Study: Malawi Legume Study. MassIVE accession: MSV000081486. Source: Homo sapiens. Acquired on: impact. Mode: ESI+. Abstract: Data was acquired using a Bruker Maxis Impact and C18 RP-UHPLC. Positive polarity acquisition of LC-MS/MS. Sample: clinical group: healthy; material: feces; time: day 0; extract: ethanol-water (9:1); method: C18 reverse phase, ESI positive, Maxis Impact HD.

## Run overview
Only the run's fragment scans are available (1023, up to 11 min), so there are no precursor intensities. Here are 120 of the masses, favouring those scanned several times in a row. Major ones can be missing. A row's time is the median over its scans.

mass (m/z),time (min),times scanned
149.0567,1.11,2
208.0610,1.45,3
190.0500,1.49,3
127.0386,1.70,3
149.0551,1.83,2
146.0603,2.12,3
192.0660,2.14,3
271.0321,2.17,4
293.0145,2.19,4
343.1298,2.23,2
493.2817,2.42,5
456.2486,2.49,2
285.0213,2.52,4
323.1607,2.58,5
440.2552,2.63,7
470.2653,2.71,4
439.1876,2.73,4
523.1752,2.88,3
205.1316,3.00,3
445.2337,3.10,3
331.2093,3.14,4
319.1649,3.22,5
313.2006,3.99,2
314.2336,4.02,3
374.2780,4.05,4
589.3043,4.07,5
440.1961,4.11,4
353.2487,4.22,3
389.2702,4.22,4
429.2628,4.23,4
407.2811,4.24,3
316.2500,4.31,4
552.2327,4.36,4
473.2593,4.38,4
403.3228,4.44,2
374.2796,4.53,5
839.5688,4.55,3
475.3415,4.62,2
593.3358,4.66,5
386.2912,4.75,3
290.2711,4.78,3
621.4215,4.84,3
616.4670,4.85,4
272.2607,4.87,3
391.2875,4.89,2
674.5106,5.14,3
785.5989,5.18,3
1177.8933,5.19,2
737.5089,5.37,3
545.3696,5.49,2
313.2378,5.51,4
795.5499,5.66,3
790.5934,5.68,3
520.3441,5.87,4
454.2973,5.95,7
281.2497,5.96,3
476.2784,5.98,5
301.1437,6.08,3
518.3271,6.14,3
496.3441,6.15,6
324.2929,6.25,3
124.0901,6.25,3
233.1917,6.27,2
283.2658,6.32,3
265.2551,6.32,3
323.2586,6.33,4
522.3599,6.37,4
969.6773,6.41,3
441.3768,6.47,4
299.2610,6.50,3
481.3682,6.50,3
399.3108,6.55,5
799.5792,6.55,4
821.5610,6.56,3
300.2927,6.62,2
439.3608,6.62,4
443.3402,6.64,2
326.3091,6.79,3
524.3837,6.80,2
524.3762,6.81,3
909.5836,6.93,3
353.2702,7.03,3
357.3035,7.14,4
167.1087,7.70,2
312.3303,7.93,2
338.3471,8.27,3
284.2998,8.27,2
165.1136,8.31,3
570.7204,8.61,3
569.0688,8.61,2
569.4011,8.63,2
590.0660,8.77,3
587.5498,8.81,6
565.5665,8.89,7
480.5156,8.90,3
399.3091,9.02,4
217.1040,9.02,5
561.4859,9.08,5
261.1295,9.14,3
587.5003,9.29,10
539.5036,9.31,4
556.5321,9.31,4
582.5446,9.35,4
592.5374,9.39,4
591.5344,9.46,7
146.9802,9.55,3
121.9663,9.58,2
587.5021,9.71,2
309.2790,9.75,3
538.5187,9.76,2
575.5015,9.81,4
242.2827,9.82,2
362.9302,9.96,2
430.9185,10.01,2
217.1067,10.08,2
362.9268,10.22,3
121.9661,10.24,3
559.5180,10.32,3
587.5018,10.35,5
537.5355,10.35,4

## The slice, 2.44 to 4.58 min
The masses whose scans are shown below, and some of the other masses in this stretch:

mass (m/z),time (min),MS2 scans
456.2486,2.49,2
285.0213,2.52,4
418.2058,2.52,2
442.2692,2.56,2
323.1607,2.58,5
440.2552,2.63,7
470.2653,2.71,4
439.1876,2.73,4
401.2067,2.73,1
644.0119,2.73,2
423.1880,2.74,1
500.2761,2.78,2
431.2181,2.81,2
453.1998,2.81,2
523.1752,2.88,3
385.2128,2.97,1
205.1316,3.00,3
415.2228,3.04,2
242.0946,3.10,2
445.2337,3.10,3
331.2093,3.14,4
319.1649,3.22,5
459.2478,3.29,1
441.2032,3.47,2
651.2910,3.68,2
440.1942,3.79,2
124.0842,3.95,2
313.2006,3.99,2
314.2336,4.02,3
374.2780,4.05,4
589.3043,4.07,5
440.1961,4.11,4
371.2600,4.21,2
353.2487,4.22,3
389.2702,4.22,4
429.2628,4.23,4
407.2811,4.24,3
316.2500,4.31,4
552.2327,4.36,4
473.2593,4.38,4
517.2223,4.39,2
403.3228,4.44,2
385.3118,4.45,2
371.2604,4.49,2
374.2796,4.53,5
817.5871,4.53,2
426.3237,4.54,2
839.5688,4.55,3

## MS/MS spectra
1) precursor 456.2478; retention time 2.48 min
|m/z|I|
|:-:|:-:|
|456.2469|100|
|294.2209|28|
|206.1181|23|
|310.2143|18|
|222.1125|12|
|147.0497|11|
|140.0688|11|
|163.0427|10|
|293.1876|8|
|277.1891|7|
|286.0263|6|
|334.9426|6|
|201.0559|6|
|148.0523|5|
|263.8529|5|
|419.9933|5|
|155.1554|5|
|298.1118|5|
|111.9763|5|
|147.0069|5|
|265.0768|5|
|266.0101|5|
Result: By mass alone: 155.1554 C9H19N2+.

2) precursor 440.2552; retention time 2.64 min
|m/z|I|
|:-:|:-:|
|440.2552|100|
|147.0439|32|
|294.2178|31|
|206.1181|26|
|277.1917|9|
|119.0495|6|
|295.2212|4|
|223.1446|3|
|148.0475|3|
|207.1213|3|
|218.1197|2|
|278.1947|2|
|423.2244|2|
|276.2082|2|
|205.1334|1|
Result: Peaks explained: 294.2178 C16H28N3O2+, 147.0439 C9H7O2+. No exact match. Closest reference: Dicoumaroyl Spermidine, O=C(C=Cc1ccc(O)cc1)NCCCCNCCCNC(=O)C=Cc1ccc(O)cc1 ([M+H]+ 438.2387), shifted by +2.0157 (+H2). So [M+H]+ of C25H33N3O4. Most simply two more hydrogens (a reduced form), position undetermined. The scaffold is a hypothesis.

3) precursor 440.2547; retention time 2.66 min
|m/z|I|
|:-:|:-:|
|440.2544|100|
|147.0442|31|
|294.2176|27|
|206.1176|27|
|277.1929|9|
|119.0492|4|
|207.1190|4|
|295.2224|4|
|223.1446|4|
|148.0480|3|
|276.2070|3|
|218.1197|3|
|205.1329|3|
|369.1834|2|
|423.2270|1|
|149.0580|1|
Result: Fragments: 294.2176 C16H28N3O2+, 147.0442 C9H7O2+. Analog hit: Dicoumaroyl Spermidine | O=C(C=Cc1ccc(O)cc1)NCCCCNCCCNC(=O)C=Cc1ccc(O)cc1 | [M+H]+ | delta +2.0157 | +H2. Likely C25H33N3O4, observed as [M+H]+. Probably two more hydrogens (a reduced form); the site is not known. The formula is firmer than the structure.

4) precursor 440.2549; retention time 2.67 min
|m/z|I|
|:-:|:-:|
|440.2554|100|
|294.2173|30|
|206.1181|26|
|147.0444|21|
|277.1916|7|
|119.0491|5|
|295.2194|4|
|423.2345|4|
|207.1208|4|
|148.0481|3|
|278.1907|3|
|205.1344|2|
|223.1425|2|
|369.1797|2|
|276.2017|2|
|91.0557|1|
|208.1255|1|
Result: Fragments: 294.2173 C16H28N3O2+, 277.1916 C16H25N2O2+, 206.1181 C12H16NO2+, 147.0444 C9H7O2+. Level 3: related to the [M+H]+ ion of Dicoumaroyl Spermidine, O=C(C=Cc1ccc(O)cc1)NCCCCNCCCNC(=O)C=Cc1ccc(O)cc1, with +H2 (+2.0157 Da). Likely C25H33N3O4, observed as [M+H]+. Reads as two more hydrogens (a reduced form). Treat the relationship as a lead only.

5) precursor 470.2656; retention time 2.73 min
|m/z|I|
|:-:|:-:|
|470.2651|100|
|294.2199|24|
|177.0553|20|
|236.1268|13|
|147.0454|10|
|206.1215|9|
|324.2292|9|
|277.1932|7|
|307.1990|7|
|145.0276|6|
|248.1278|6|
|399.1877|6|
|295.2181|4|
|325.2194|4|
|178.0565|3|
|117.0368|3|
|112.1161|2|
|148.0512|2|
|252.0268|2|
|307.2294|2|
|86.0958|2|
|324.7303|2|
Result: Likely formula C26H35N3O5 ([M+H]+, ion C26H36N3O5+).

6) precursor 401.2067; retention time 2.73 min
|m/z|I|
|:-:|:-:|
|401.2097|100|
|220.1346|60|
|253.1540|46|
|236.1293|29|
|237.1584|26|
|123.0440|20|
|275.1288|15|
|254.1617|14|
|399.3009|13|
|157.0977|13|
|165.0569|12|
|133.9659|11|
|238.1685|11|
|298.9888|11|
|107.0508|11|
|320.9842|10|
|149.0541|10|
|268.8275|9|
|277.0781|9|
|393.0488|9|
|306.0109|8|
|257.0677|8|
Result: Likely formula C22H28N2O5 ([M+H]+, ion C22H29N2O5+). A better scan would help confirm this.
Structure candidates for C22H28N2O5 [M+H]+, most likely first: 0.18 O=C(CCc1ccc(O)cc1)NCCCCNC(=O)CCc1ccc(O)c(O)c1 (in silico); 0.82 other

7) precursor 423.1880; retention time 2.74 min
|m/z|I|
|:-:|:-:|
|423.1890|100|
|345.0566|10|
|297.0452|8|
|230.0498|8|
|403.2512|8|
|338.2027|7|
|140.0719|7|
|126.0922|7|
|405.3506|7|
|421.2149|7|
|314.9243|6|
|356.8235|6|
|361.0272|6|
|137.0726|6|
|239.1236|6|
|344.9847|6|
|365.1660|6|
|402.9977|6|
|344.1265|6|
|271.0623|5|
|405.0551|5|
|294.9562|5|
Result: Comes out with scan 6, and together they fit one molecule, C22H28N2O5, as [M+H]+ there and [M+Na]+ here. The ion is then C22H28N2NaO5+.

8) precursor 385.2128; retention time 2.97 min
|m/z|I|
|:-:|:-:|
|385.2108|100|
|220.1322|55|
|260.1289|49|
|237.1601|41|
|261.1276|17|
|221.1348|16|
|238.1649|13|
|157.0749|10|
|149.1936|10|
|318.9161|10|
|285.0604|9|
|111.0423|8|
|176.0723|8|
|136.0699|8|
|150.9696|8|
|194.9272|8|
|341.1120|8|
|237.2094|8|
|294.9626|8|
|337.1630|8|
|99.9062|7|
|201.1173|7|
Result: Ion formula probably C22H29N2O4+. A better scan would help confirm this.

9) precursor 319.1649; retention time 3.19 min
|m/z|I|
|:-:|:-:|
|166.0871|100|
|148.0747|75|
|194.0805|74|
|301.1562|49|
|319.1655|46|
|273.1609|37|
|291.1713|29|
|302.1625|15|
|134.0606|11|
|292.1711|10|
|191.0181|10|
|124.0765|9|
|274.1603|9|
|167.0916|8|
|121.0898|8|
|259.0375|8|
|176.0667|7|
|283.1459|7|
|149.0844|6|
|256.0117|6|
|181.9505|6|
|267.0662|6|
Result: Likely formula C17H22N2O4 ([M+H]+, ion C17H23N2O4+).

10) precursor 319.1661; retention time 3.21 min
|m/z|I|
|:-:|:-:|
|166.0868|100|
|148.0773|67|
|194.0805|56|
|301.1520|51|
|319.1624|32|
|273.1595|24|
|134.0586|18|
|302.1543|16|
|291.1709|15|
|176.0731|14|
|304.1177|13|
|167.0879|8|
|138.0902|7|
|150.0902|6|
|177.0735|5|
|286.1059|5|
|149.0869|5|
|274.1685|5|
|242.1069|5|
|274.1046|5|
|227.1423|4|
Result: Likely formula C17H22N2O4 ([M+H]+, ion C17H23N2O4+).

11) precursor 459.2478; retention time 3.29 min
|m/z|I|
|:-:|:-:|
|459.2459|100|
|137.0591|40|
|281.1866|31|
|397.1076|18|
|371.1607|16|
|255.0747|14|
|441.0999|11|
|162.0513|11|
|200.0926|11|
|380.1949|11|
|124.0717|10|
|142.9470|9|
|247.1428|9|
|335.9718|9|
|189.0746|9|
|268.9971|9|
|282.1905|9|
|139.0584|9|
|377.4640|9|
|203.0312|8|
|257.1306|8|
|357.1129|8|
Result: Ion formula probably C25H35N2O6+. A better scan would help confirm this.

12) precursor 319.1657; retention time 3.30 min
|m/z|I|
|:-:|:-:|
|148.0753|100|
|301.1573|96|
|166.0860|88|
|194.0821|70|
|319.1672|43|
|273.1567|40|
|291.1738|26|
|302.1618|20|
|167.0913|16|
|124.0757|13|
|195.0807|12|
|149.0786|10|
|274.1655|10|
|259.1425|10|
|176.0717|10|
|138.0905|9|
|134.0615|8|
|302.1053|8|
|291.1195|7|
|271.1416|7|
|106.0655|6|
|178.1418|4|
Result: Likely formula C17H22N2O4 ([M+H]+, ion C17H23N2O4+).

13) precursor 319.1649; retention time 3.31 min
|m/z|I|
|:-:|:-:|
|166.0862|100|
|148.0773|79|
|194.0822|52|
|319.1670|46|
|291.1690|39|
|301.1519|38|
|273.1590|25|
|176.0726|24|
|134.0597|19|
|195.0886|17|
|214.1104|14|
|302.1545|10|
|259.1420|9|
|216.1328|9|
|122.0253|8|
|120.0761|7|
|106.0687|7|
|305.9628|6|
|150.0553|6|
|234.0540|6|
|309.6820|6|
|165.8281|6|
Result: Assigned ions: 291.1690 C16H23N2O3+, 194.0822 C10H12NO3+, 166.0862 C9H12NO2+. Likely formula C17H22N2O4 ([M+H]+, ion C17H23N2O4+).

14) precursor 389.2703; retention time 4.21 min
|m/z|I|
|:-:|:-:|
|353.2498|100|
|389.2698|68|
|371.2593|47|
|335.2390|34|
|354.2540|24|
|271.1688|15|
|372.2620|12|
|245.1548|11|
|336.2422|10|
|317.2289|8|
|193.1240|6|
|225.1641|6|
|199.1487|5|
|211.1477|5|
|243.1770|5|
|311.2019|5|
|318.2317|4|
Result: Composition C24H37O4+; not identified further.

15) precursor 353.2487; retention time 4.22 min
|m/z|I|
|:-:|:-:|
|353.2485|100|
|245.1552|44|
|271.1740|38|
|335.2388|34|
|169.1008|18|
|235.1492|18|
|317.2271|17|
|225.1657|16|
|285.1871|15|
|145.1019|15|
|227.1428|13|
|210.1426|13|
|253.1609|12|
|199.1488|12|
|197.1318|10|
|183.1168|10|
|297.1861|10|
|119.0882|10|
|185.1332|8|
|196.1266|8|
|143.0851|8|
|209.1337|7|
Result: Composition C24H33O2+; not identified further.

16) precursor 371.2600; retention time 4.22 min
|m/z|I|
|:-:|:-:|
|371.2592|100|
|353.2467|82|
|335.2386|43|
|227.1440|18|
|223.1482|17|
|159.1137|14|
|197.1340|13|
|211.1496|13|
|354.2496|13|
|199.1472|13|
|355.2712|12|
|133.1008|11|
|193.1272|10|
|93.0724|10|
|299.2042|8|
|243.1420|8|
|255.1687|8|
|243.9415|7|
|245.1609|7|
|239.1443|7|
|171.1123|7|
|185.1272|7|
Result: Assigned product ions: 353.2467 C24H33O2+, 335.2386 C24H31O+, 227.1440 C16H19O+. Composition C24H35O3+; not identified further.

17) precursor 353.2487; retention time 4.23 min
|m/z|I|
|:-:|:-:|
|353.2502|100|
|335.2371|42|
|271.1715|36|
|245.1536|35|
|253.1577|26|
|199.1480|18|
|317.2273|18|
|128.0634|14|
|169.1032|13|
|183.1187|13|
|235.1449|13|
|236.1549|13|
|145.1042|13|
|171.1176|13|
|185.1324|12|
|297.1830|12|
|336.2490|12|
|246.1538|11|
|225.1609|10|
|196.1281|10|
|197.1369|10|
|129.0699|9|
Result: Composition C24H33O2+; not identified further.

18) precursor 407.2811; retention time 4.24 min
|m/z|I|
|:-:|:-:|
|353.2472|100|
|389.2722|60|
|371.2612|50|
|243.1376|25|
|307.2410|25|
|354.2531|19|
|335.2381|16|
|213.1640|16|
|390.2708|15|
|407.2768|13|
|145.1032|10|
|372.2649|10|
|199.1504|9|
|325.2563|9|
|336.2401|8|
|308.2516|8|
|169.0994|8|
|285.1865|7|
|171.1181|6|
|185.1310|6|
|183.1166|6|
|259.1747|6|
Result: Peaks explained: 389.2722 C24H37O4+, 371.2612 C24H35O3+, 353.2472 C24H33O2+, 307.2410 C23H31+. Formula C24H38O5, ion [M+H]+. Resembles 3-alpha-7-beta-12-keto (CC(CCC(=O)O)C1CCC2C3C(O)CC4CC(O)CCC4(C)C3CC(=O)C12C) but not peak for peak; possibly an isomer. The spectrum does not separate it from 7-Ketodeoxycholic acid (CC(CCC(=O)O)C1CCC2C3C(=O)CC4CC(O)CCC4(C)C3CC(O)C12C).

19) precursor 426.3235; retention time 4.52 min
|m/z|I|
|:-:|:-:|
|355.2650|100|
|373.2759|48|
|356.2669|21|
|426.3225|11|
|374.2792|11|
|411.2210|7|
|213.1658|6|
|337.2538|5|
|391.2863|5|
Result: Assigned ions: 373.2759 C24H37O3+, 355.2650 C24H35O2+, 337.2538 C24H33O+. [M+NH4]+ of cholic acid (C24H40O5); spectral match. CC(CCC(=O)O)C1CCC2C3C(O)CC4CC(O)CCC4(C)C3CC(O)C12C

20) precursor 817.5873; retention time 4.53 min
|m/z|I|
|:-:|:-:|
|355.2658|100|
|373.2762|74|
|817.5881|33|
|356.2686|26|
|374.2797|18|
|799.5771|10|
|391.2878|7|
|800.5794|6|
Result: Comes out with scan 19, and the two masses fit one molecule, C24H40O5, as [M+NH4]+ there and [2M+H]+ here. The ion is then C48H81O10+.

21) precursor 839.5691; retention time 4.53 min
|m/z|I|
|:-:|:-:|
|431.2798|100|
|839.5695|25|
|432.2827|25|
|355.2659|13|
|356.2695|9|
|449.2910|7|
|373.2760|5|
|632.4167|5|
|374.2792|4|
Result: Comes out with scan 19, and the two masses fit one molecule, C24H40O5, as [M+NH4]+ there and [2M+Na]+ here. That would make the ion C48H80NaO10+.

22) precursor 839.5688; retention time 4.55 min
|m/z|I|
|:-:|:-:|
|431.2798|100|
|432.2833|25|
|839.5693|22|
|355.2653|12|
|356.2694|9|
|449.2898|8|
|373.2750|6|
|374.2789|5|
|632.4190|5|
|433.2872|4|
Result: Elutes with scan 19, and together they fit one molecule, C24H40O5, as [M+NH4]+ there and [2M+Na]+ here. So this ion is probably C48H80NaO10+.

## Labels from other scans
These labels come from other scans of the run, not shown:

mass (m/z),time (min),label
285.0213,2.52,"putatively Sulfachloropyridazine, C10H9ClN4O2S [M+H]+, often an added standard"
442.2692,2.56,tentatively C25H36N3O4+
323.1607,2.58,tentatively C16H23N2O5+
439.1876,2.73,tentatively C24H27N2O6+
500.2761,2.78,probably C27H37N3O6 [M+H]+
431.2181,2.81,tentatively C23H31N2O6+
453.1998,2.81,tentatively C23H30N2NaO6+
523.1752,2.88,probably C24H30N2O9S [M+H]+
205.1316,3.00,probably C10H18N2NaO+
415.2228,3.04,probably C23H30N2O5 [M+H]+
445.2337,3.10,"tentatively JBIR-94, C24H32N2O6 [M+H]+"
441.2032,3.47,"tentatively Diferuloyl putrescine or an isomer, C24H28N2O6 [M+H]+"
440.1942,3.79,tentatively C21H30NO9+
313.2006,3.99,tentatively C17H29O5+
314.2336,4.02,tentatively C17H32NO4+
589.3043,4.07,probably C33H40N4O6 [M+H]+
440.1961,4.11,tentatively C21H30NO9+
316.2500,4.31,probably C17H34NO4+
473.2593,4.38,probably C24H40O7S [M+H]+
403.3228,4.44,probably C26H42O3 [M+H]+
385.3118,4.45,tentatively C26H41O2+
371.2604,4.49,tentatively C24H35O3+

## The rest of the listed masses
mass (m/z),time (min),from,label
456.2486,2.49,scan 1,not assigned
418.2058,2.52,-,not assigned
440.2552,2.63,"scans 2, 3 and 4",probably C25H33N3O4 [M+H]+
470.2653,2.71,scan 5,probably C26H35N3O5 [M+H]+
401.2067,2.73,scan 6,probably C22H28N2O5 [M+H]+
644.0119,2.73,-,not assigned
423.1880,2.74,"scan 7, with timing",probably [M+Na]+ of the molecule that gives 401.2067 (C22H28N2O5)
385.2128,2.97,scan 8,tentatively C22H29N2O4+
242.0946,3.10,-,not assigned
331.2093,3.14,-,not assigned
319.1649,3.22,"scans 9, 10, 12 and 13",probably C17H22N2O4 [M+H]+
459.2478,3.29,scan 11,tentatively C25H35N2O6+
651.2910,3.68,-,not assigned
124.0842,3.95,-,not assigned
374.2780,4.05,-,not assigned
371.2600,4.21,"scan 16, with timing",probably [M+H-2H2O]+ of the molecule that gives 407.2811 (tentatively 3-alpha-7-beta-12-keto or an isomer)
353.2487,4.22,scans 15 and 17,C24H33O2+
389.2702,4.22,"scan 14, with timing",probably [M+H-H2O]+ of the molecule that gives 407.2811 (tentatively 3-alpha-7-beta-12-keto or an isomer)
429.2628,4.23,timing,probably [M+Na]+ of the molecule that gives 407.2811 (tentatively 3-alpha-7-beta-12-keto or an isomer)
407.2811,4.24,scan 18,"tentatively 3-alpha-7-beta-12-keto or an isomer, C24H38O5 [M+H]+"
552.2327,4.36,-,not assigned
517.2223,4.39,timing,probably [M+2Na-H]+ of the molecule that gives 473.2593 (C24H40O7S)
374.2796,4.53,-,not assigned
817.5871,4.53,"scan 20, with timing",probably [2M+H]+ of the molecule that gives 426.3237 (putatively cholic acid)
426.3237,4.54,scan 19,"putatively cholic acid, C24H40O5 [M+NH4]+"
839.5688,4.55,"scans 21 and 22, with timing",probably [2M+Na]+ of the molecule that gives 426.3237 (putatively cholic acid)

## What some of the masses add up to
- At 2.73 min, 2 masses probably come from one molecule, C22H28N2O5: 401.2067 [M+H]+ and 423.1880 [M+Na]+.
- At 4.24 min, 4 masses probably come from one molecule, tentatively 3-alpha-7-beta-12-keto or an isomer (C24H38O5): 407.2811 [M+H]+, 429.2628 [M+Na]+, 389.2702 [M+H-H2O]+ and 371.2600 [M+H-2H2O]+.
- At 4.38 min, 2 masses probably come from one molecule, C24H40O7S: 473.2593 [M+H]+ and 517.2223 [M+2Na-H]+.
- At 4.54 min, 3 masses probably come from one molecule, putatively cholic acid (C24H40O5): 426.3237 [M+NH4]+, 817.5871 [2M+H]+ and 839.5688 [2M+Na]+.